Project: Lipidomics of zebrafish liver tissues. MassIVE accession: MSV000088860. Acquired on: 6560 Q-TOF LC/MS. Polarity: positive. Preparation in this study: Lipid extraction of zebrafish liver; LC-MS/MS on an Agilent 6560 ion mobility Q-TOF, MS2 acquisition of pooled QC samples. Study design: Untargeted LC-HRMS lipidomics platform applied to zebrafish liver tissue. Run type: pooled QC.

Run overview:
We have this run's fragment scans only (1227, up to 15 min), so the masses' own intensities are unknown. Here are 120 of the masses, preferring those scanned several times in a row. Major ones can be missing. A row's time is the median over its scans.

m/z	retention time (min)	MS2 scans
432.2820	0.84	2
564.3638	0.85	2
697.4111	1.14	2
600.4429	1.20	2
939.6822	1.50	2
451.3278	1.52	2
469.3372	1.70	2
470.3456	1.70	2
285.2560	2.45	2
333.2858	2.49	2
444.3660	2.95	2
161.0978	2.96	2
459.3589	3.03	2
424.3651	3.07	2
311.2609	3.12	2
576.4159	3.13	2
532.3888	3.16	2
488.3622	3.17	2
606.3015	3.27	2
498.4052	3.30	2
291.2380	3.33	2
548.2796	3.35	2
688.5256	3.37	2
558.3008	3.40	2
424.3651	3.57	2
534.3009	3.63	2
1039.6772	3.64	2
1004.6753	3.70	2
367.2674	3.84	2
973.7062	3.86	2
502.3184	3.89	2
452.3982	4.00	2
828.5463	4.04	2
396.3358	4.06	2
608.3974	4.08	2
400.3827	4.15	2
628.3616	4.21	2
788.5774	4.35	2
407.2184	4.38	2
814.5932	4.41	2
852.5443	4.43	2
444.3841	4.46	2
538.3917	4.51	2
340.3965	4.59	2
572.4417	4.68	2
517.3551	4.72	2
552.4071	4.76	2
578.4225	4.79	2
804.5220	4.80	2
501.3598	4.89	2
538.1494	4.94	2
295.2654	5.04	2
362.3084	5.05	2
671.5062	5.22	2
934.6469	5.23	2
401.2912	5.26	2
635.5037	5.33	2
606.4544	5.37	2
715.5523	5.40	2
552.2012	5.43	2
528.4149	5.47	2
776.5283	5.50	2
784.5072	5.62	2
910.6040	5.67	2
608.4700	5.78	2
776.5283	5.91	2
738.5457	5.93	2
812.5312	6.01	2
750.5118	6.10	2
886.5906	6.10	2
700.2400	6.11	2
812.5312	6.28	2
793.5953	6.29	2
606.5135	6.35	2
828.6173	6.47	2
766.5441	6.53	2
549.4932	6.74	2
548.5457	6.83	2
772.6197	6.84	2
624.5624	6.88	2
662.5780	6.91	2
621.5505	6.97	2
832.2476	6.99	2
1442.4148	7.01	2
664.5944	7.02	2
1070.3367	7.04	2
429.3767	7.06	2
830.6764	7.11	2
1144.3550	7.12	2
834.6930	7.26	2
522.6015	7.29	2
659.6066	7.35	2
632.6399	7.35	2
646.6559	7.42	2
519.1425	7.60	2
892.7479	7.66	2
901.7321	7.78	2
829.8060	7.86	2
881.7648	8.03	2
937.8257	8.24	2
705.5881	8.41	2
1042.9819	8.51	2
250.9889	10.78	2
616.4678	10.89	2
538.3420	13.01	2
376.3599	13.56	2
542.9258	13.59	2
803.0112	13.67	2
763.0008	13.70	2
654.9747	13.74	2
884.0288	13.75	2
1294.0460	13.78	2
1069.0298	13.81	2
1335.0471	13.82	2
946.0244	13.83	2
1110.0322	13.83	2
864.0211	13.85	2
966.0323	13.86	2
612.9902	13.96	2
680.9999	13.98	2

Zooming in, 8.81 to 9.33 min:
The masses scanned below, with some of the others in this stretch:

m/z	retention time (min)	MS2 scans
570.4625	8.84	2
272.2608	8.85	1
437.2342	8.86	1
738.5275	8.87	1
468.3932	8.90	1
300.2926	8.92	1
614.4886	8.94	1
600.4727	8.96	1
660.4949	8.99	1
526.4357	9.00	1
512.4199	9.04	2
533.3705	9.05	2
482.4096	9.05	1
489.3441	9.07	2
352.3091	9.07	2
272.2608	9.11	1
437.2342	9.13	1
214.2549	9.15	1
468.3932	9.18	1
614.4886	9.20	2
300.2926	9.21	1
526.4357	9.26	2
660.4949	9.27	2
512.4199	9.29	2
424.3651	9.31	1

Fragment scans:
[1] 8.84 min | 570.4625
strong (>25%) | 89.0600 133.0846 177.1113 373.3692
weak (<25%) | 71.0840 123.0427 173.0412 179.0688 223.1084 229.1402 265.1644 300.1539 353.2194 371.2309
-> Ion formula probably C29H64NO9+. The call may need more than this one scan. Confidence 0.82.
Ranked candidates for C29H60O9 [M+NH4]+: CCCCCCCCCCCCCOCCOCCOCCOCCOCCOCCOCCOCCO: 0.15; something else: 0.85
Peaks: m/z 89.0600 C4H9O2+; m/z 177.1113 C8H17O4+; m/z 265.1644 C12H25O6+; m/z 373.3692 C23H49O3+

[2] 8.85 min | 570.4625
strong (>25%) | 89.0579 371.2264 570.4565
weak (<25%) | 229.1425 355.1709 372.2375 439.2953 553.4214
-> Ion C29H64NO9+, likely [M+NH4]+ of C29H60O9; structure open. Confidence 0.89. Class: Organooxygen compounds. This scan alone may not settle the call.
Ranked candidates for C29H60O9 [M+NH4]+: CCCCCCCCCCCC(C)OCCOCCOCCOCCOCCOCCOCCOCCO: 0.21; CCCCCCCCCCCCCOCCOCCOCCOCCOCCOCCOCCOCCO: 0.11; CCCCCCCCCCC(CC)OCCOCCOCCOCCOCCOCCOCCOCCO (in silico): 0.03; CCCCCCC(CCCCCC)OCCOCCOCCOCCOCCOCCOCCOCCO (in silico): 0.03; something else: 0.62
Peaks: m/z 229.1425 C12H21O4+; m/z 371.2264 C16H35O9+; m/z 570.4565 precursor

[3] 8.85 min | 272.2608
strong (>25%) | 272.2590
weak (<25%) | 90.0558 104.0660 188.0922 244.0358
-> Ion C16H34NO2+, likely [M+H]+ of C16H33NO2; structure open.

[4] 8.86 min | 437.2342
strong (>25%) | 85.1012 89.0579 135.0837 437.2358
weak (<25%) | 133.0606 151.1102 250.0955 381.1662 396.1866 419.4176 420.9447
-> Neutral losses: C4H8 to 381.1662. Low-mass fragments fit 85.1012 C6H13+.

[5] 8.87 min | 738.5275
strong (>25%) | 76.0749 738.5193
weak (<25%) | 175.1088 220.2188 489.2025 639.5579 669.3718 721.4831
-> Ion formula probably C50H69NNaO2+. This scan alone may not settle the call. Confidence 0.79.
Peaks: m/z 76.0749 C3H10NO+; m/z 175.1088 C10H16NaO+; m/z 738.5193 precursor

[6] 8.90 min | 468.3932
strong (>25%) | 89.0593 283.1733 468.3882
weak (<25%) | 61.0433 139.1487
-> Ion formula probably C24H54NO7+. Confidence 0.72.
Ranked candidates for C24H50O7 [M+NH4]+: Hexaethylene glycol monododecyl ether, CCCCCCCCCCCCOCCOCCOCCOCCOCCOCCO: 0.37; something else: 0.63
Peaks: m/z 139.1487 C10H19+; m/z 283.1733 C12H27O7+; m/z 468.3882 precursor

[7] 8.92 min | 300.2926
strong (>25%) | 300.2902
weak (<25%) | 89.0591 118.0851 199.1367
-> Ion C18H38NO2+, likely [M+H]+ of C18H37NO2; structure open. Confidence 0.84.
Ranked candidates for C18H37NO2 [M+H]+: tridecyl 5-aminopentanoate, CCCCCCCCCCCCCOC(=O)CCCCN: 0.28; something else: 0.72
Peaks: m/z 118.0851 C5H12NO2+; m/z 300.2902 precursor

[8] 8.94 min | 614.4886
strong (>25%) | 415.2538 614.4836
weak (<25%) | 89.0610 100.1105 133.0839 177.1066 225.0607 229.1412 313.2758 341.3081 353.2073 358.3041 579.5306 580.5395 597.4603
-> Ion formula probably C31H68NO10+.

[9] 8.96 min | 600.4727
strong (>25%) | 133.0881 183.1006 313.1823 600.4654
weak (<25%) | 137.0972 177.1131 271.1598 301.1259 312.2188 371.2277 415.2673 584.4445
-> Ion formula C30H66NO10+; adduct and structure open.

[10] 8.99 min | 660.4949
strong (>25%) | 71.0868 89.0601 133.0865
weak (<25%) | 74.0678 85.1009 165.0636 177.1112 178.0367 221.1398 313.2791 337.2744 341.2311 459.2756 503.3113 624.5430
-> Tentatively CCCCCCCCCCOCCOCCOCCOCCOCCOCCOCCOCCOCCOCCOCCO or a related isomer (C32H66O12, [M+NH4]+). Confidence 0.52. Class: Organooxygen compounds.
Ranked candidates for C32H66O12 [M+NH4]+: CCCCCCCCCCOCCOCCOCCOCCOCCOCCOCCOCCOCCOCCOCCO: 0.35; something else: 0.65
Peaks: m/z 85.1009 C6H13+; m/z 89.0601 C4H9O2+; m/z 133.0865 C6H13O3+; m/z 177.1112 C8H17O4+; m/z 337.2744 C21H37O3+; m/z 341.2311 C19H33O5+

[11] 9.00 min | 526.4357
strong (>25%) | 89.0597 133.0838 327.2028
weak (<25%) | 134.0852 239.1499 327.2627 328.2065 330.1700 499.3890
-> Ion C27H60NO8+, likely [M+NH4]+ of C27H56O8; structure open. This scan alone may not settle the call. Confidence 0.80.
Ranked candidates for C27H56O8 [M+NH4]+: CCCCCCCCCCCCCOCCOCCOCCOCCOCCOCCOCCO: 0.21; CCCCCCCCCCCC(C)OCCOCCOCCOCCOCCOCCOCCO (in silico): 0.05; something else: 0.74
Peaks: m/z 239.1499 C10H23O6+; m/z 327.2028 C14H31O8+

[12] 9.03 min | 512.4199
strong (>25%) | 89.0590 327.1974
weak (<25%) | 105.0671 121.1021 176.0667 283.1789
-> Ion C26H58NO8+, likely [M+NH4]+ of C26H54O8; structure open. This scan alone may not settle the call. Confidence 0.86.
Ranked candidates for C26H54O8 [M+NH4]+: Dodecylheptaglycol, CCCCCCCCCCCCOCCOCCOCCOCCOCCOCCOCCO: 0.47; something else: 0.53
Peaks: m/z 89.0590 C4H9O2+; m/z 121.1021 C9H13+

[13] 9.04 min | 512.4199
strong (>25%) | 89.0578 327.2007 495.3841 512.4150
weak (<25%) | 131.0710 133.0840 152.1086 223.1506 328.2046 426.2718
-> Ion formula C26H58NO8+; adduct and structure open. This scan alone may not settle the call.

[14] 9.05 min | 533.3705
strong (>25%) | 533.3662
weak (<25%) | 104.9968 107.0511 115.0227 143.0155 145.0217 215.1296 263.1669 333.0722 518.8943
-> Ion formula probably C26H54NaO9+. Another ion of the same compound would help confirm this.

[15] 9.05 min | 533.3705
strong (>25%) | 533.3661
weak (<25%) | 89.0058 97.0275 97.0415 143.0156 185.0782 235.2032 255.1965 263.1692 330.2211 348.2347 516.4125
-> Ion formula probably C26H54NaO9+. Another ion of the same compound would help confirm this.

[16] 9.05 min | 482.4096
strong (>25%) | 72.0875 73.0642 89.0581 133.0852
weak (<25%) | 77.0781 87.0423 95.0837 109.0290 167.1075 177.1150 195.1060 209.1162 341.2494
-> Ion formula C25H56NO7+; adduct and structure open. This scan alone may not settle the call. Some main peaks are unassigned, so the spectrum may be mixed.

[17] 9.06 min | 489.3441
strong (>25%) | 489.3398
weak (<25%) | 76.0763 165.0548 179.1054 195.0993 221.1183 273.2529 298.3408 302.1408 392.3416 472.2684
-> Ion formula C24H50NaO8+; adduct and structure open. Another ion of the same compound would help confirm this.

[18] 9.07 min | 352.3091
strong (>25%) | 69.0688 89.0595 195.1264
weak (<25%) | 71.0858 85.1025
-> Ion C18H42NO5+, likely [M+NH4]+ of C18H38O5; structure open. Confidence 0.82. Class: Organooxygen compounds.
Ranked candidates for C18H38O5 [M+NH4]+: 2-[2-[2-(2-decoxyethoxy)ethoxy]ethoxy]ethanol, CCCCCCCCCCOCCOCCOCCOCCO: 0.47; something else: 0.53
Peaks: m/z 69.0688 C5H9+; m/z 71.0858 C5H11+

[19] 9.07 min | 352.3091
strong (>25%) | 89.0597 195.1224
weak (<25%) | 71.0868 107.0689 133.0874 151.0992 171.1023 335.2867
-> Tentatively 2-[2-[2-(2-decoxyethoxy)ethoxy]ethoxy]ethanol, CCCCCCCCCCOCCOCCOCCOCCO or a related isomer (C18H38O5, [M+NH4]+). Confidence 0.50. Class: Organooxygen compounds.
Ranked candidates for C18H38O5 [M+NH4]+: 2-[2-[2-(2-decoxyethoxy)ethoxy]ethoxy]ethanol, CCCCCCCCCCOCCOCCOCCOCCO: 0.28; 2-[2-[2-[2-(2-methylnonoxy)ethoxy]ethoxy]ethoxy]ethanol, CCCCCCCC(C)COCCOCCOCCOCCO: 0.06; 2-[2-[2-[2-(8-methylnonoxy)ethoxy]ethoxy]ethoxy]ethanol, CC(C)CCCCCCCOCCOCCOCCOCCO: 0.06; 2-[2-[2-[2-(2-propylheptoxy)ethoxy]ethoxy]ethoxy]ethanol, CCCCCC(CCC)COCCOCCOCCOCCO: 0.04; something else: 0.56
Peaks: m/z 171.1023 C9H15O3+; m/z 195.1224 C8H19O5+

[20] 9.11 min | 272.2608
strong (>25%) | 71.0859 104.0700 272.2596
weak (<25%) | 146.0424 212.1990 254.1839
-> Ion C16H34NO2+, likely [M+H]+ of C16H33NO2; structure open. Confidence 0.85.
Ranked candidates: 2-(Dodecyldimethylammonio)acetate, CCCCCCCCCCCC[N+](C)(C)CC(=O)[O-] as [M+H]+: 0.38; Dodecyl methacrylate, C=C(C)C(=O)OCCCCCCCCCCCC as [M+NH4]+: 0.06; delmopinol, CCCC(CCC)CCCC1COCCN1CCO as [M+H]+: 0.06; something else: 0.50
Peaks: m/z 71.0859 C5H11+; m/z 104.0700 C4H10NO2+; m/z 272.2596 precursor

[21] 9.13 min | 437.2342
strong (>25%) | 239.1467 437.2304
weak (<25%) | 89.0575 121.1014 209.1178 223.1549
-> Ion formula probably C27H33O5+. This scan alone may not settle the call.

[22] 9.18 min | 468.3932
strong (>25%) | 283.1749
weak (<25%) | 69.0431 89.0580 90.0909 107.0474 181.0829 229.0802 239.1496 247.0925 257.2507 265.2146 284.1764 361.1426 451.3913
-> Ion formula probably C24H54NO7+. Confidence 0.63. Class: Organooxygen compounds.
Ranked candidates for C24H50O7 [M+NH4]+: Hexaethylene glycol monododecyl ether, CCCCCCCCCCCCOCCOCCOCCOCCOCCOCCO: 0.37; CC(C)CC(C)CC(CC(C)C)OCCOCCOCCOCCOCCOCCO: 0.08; CC(C)CC(C)CC(OCCOCCOCCOCCOCCOCCO)C(C)(C)C: 0.05; CCCCCCCC(CCCC)OCCOCCOCCOCCOCCOCCO: 0.05; something else: 0.45
Peaks: m/z 239.1496 C10H23O6+; m/z 283.1749 C12H27O7+

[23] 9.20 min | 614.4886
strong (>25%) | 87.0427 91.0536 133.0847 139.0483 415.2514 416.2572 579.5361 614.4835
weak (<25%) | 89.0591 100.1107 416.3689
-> Ion formula probably C31H68NO10+. Confidence 0.74.
Peaks: m/z 89.0591 C4H9O2+; m/z 91.0536 C7H7+; m/z 133.0847 C6H13O3+; m/z 415.2514 C18H39O10+; m/z 614.4835 precursor

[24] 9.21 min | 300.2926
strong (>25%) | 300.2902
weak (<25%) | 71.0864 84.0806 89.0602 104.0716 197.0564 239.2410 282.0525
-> Ion formula C18H38NO2+; adduct and structure open. Confidence 0.96.
Ranked candidates: laurcetium, CCCCCCCCCCCC[N+](C)(C)CC(=O)OCC as [M]+: 0.26; tetradecyl 4-aminobutanoate, CCCCCCCCCCCCCCOC(=O)CCCN as [M+H]+: 0.05; carboxymethyl-dimethyl-tetradecylazanium, CCCCCCCCCCCCCC[N+](C)(C)CC(=O)O as [M]+: 0.03; something else: 0.66
Peaks: m/z 71.0864 C5H11+; m/z 84.0806 C5H10N+; m/z 104.0716 C4H10NO2+; m/z 300.2902 precursor

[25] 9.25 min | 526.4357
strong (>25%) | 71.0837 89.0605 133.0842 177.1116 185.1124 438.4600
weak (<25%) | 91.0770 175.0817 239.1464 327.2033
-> Ion formula C27H60NO8+; adduct and structure open. This scan alone may not settle the call. Some main peaks are unassigned, so the spectrum may be mixed.

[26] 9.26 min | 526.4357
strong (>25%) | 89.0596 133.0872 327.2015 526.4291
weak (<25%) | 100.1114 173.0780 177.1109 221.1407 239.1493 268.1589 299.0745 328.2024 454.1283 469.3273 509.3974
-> Ion C27H60NO8+, likely [M+NH4]+ of C27H56O8; structure open. This scan alone may not settle the call. Confidence 0.86.
Ranked candidates for C27H56O8 [M+NH4]+: CCCCCCCCCCCCCOCCOCCOCCOCCOCCOCCOCCO: 0.10; CCCCCCCCCCCC(C)OCCOCCOCCOCCOCCOCCOCCO (in silico): 0.09; CC(C)CCCCCCCCCCOCCOCCOCCOCCOCCOCCOCCO: 0.04; CCCCC(CCCC)(CCCC)OCCOCCOCCOCCOCCOCCOCCO: 0.04; something else: 0.73
Peaks: m/z 239.1493 C10H23O6+; m/z 327.2015 C14H31O8+; m/z 526.4291 precursor

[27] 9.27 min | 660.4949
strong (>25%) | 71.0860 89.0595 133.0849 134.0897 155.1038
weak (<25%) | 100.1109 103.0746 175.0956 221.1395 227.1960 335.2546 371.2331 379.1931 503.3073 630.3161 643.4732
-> Ion formula probably C32H70NO12+. Confidence 0.53.
Ranked candidates for C32H66O12 [M+NH4]+: CCCCCCCCCCOCCOCCOCCOCCOCCOCCOCCOCCOCCOCCOCCO: 0.19; something else: 0.81
Peaks: m/z 71.0860 C5H11+; m/z 89.0595 C4H9O2+; m/z 103.0746 C5H11O2+; m/z 133.0849 C6H13O3+; m/z 175.0956 C8H15O4+; m/z 221.1395 C10H21O5+; m/z 503.3073 C22H47O12+

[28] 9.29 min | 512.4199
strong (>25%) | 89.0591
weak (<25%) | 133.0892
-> Tentatively Dodecylheptaglycol, CCCCCCCCCCCCOCCOCCOCCOCCOCCOCCOCCO or a related isomer (C26H54O8, [M+NH4]+). Confidence 0.52. Class: Organooxygen compounds.
Ranked candidates for C26H54O8 [M+NH4]+: Dodecylheptaglycol, CCCCCCCCCCCCOCCOCCOCCOCCOCCOCCOCCO: 0.34; something else: 0.66
Peaks: m/z 89.0591 C4H9O2+

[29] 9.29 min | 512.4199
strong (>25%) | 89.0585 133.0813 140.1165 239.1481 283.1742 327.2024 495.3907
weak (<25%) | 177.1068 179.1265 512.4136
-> Ion C26H58NO8+, likely [M+NH4]+ of C26H54O8; structure open. Confidence 0.94. Class: Organooxygen compounds.
Ranked candidates for C26H54O8 [M+NH4]+: Dodecylheptaglycol, CCCCCCCCCCCCOCCOCCOCCOCCOCCOCCOCCO: 0.14; CCCCCCCCCCC(C)OCCOCCOCCOCCOCCOCCOCCO (in silico): 0.07; CCCCCCCC(CCCC)OCCOCCOCCOCCOCCOCCOCCO: 0.06; something else: 0.73
Peaks: m/z 89.0585 C4H9O2+; m/z 179.1265 C8H19O4+; m/z 239.1481 C10H23O6+; m/z 283.1742 C12H27O7+; m/z 327.2024 C14H31O8+; m/z 495.3907 C26H55O8+ loss of NH3; m/z 512.4136 precursor

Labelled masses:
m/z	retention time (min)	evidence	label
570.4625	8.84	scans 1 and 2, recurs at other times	probably C29H60O9 [M+NH4]+ (perhaps background, or a peak's tail)
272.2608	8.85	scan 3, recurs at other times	probably C16H33NO2 [M+H]+ (perhaps background, or a peak's tail)
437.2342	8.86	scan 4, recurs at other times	unknown (perhaps background, or a peak's tail)
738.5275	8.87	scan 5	tentatively C50H69NNaO2+
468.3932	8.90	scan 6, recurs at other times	tentatively C24H54NO7+ (perhaps background, or a peak's tail)
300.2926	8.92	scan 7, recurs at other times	probably C18H37NO2 [M+H]+ (perhaps background, or a peak's tail)
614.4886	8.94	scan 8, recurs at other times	tentatively C31H68NO10+ (perhaps background, or a peak's tail)
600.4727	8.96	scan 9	probably C30H66NO10+
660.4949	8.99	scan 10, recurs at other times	tentatively CCCCCCCCCCOCCOCCOCCOCCOCCOCCOCCOCCOCCOCCOCCO or an isomer, C32H66O12 [M+NH4]+, usually a lab contaminant (perhaps background, or a peak's tail)
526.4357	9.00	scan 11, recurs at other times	probably C27H56O8 [M+NH4]+ (perhaps background, or a peak's tail)
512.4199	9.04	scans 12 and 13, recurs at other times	probably C26H54O8 [M+NH4]+ (perhaps background, or a peak's tail)
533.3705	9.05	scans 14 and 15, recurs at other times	tentatively C26H54NaO9+ (perhaps background, or a peak's tail)
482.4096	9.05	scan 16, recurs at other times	probably C25H56NO7+ (the spectrum may be mixed) (perhaps background, or a peak's tail)
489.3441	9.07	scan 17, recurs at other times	probably C24H50NaO8+ (perhaps background, or a peak's tail)
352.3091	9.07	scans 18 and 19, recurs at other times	tentatively 2-[2-[2-(2-decoxyethoxy)ethoxy]ethoxy]ethanol or an isomer, C18H38O5 [M+NH4]+, usually a lab contaminant (perhaps background, or a peak's tail)
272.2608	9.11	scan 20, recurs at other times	probably C16H33NO2 [M+H]+ (perhaps background, or a peak's tail)
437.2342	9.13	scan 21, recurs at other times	tentatively C27H33O5+ (perhaps background, or a peak's tail)
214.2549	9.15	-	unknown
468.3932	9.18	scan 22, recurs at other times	tentatively C24H54NO7+ (perhaps background, or a peak's tail)
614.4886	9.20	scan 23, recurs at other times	tentatively C31H68NO10+ (perhaps background, or a peak's tail)
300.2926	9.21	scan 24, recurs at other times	C18H38NO2+ (perhaps background, or a peak's tail)
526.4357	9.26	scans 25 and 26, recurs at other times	probably C27H56O8 [M+NH4]+ (perhaps background, or a peak's tail)
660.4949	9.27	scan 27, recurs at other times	tentatively C32H70NO12+ (perhaps background, or a peak's tail)
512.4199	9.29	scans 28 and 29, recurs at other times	tentatively Dodecylheptaglycol or an isomer, C26H54O8 [M+NH4]+, usually a lab contaminant (perhaps background, or a peak's tail)
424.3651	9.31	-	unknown